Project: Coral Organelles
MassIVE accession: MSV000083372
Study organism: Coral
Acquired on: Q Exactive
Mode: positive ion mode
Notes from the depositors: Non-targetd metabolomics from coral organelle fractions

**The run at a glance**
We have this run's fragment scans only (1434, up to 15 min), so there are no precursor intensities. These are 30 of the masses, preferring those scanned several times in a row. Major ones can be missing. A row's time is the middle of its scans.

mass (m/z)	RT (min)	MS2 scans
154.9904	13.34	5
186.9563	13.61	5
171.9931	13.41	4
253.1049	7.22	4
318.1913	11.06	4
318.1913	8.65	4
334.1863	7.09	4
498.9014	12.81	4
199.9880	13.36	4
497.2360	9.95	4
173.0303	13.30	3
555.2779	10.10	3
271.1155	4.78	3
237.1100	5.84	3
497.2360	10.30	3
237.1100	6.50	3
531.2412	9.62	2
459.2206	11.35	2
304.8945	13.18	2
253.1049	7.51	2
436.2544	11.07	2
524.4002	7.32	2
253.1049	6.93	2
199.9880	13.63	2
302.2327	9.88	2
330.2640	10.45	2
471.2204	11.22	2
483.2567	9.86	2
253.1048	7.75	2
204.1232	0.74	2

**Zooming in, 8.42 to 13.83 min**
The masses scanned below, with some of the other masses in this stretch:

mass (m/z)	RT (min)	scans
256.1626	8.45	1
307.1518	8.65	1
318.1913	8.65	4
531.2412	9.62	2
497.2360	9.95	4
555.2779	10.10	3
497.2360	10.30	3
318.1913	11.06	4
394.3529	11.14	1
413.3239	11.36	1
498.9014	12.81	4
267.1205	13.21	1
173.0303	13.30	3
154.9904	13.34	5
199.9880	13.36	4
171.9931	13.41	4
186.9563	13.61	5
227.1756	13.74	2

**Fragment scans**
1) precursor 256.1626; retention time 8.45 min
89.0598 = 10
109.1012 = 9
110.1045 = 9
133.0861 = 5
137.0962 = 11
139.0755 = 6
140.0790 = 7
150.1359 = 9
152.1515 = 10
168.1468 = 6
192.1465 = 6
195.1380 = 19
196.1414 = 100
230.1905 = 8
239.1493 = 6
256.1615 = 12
Ion formula C14H23O4+; adduct and structure open. The selected precursor is its M+1 isotope peak.

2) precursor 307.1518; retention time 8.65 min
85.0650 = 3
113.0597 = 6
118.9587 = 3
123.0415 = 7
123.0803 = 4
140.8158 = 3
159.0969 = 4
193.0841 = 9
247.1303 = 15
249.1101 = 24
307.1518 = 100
Ion formula probably C15H24NaO5+. Confidence 0.89.
Assigned peaks: m/z 85.0650 C5H9O+; m/z 113.0597 C6H9O2+ loss of C9H15NaO3; m/z 247.1303 C13H20NaO3+ loss of C2H4O2; m/z 249.1101 C12H18NaO4+ loss of C3H6O; m/z 307.1518 C15H24NaO5+ (precursor)

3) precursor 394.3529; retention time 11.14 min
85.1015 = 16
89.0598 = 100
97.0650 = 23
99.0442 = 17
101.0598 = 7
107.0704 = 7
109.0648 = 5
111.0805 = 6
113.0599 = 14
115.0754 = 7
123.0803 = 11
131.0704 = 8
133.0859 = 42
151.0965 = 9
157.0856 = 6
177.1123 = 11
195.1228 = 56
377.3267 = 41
Ion C21H48NO5+, likely [M+NH4]+ of C21H44O5; structure open. This scan alone may not settle the call. Confidence 0.91.
Structure candidates for C21H44O5 [M+NH4]+, most likely first: 12% 2-[2-[2-(2-tridecoxyethoxy)ethoxy]ethoxy]ethanol, CCCCCCCCCCCCCOCCOCCOCCOCCO; 6% 2-[2-[2-(2-tridecan-7-yloxyethoxy)ethoxy]ethoxy]ethanol, CCCCCCC(CCCCCC)OCCOCCOCCOCCO; 4% CCCCCCCCCCCC(C)OCCOCCOCCOCCO (in silico); 78% not listed
Assigned peaks: m/z 85.1015 C6H13+; m/z 97.0650 C6H9O+; m/z 99.0442 C5H7O2+; m/z 101.0598 C5H9O2+; m/z 107.0704 C4H11O3+; m/z 109.0648 C7H9O+; m/z 111.0805 C7H11O+; m/z 113.0599 C6H9O2+; m/z 115.0754 C6H11O2+; m/z 131.0704 C6H11O3+; m/z 151.0965 C6H15O4+; m/z 157.0856 C8H13O3+; m/z 195.1228 C8H19O5+ loss of C13H29N; m/z 377.3267 C21H45O5+ loss of NH3

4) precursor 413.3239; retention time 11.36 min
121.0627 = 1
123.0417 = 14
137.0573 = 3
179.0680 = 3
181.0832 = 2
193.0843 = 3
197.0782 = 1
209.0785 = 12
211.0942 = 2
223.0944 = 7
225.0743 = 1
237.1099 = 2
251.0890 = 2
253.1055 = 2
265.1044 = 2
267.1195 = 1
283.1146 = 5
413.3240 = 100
Ion formula probably C22H46NaO5+. This ion alone may not settle the call.

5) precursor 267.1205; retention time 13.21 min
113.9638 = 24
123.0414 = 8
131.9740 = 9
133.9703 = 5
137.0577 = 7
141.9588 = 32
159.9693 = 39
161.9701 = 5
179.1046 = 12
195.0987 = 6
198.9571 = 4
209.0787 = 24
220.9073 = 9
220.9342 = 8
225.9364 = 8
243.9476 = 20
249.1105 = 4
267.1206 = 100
Ion formula probably C12H20NaO5+.

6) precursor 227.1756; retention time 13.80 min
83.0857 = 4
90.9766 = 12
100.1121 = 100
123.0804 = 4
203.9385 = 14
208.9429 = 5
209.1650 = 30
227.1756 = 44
Ion C12H23N2O2+, likely [M+H]+ of C12H22N2O2; structure open. Confidence 0.83.
Structure candidates for C12H22N2O2 [M+H]+, most likely first: 38% 1,8-diazacyclotetradecane-2,7-dione, O=C1CCCCC(=O)NCCCCCCN1; 62% not listed
Assigned peaks: m/z 83.0857 C6H11+ loss of C6H12N2O2; m/z 100.1121 C6H14N+ loss of C6H9NO2; m/z 209.1650 C12H21N2O+ loss of H2O; m/z 227.1756 C12H23N2O2+ (precursor)

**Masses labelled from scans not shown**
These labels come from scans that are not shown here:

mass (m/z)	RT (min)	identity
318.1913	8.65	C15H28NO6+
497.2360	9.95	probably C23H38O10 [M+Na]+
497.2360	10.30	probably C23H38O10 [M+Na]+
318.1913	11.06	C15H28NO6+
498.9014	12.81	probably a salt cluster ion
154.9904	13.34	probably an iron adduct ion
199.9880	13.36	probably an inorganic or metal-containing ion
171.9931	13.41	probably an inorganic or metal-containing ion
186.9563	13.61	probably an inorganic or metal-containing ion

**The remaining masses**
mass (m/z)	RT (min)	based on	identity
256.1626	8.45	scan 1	perhaps an isotope peak of C14H23O4+
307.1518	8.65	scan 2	tentatively C15H24NaO5+
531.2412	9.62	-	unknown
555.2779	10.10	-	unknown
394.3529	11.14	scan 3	probably C21H44O5 [M+NH4]+
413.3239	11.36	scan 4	tentatively C22H46NaO5+
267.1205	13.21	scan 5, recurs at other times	tentatively C12H20NaO5+ (perhaps background, or a peak's tail)
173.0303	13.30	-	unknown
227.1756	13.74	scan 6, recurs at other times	probably C12H22N2O2 [M+H]+ (perhaps background, or a peak's tail)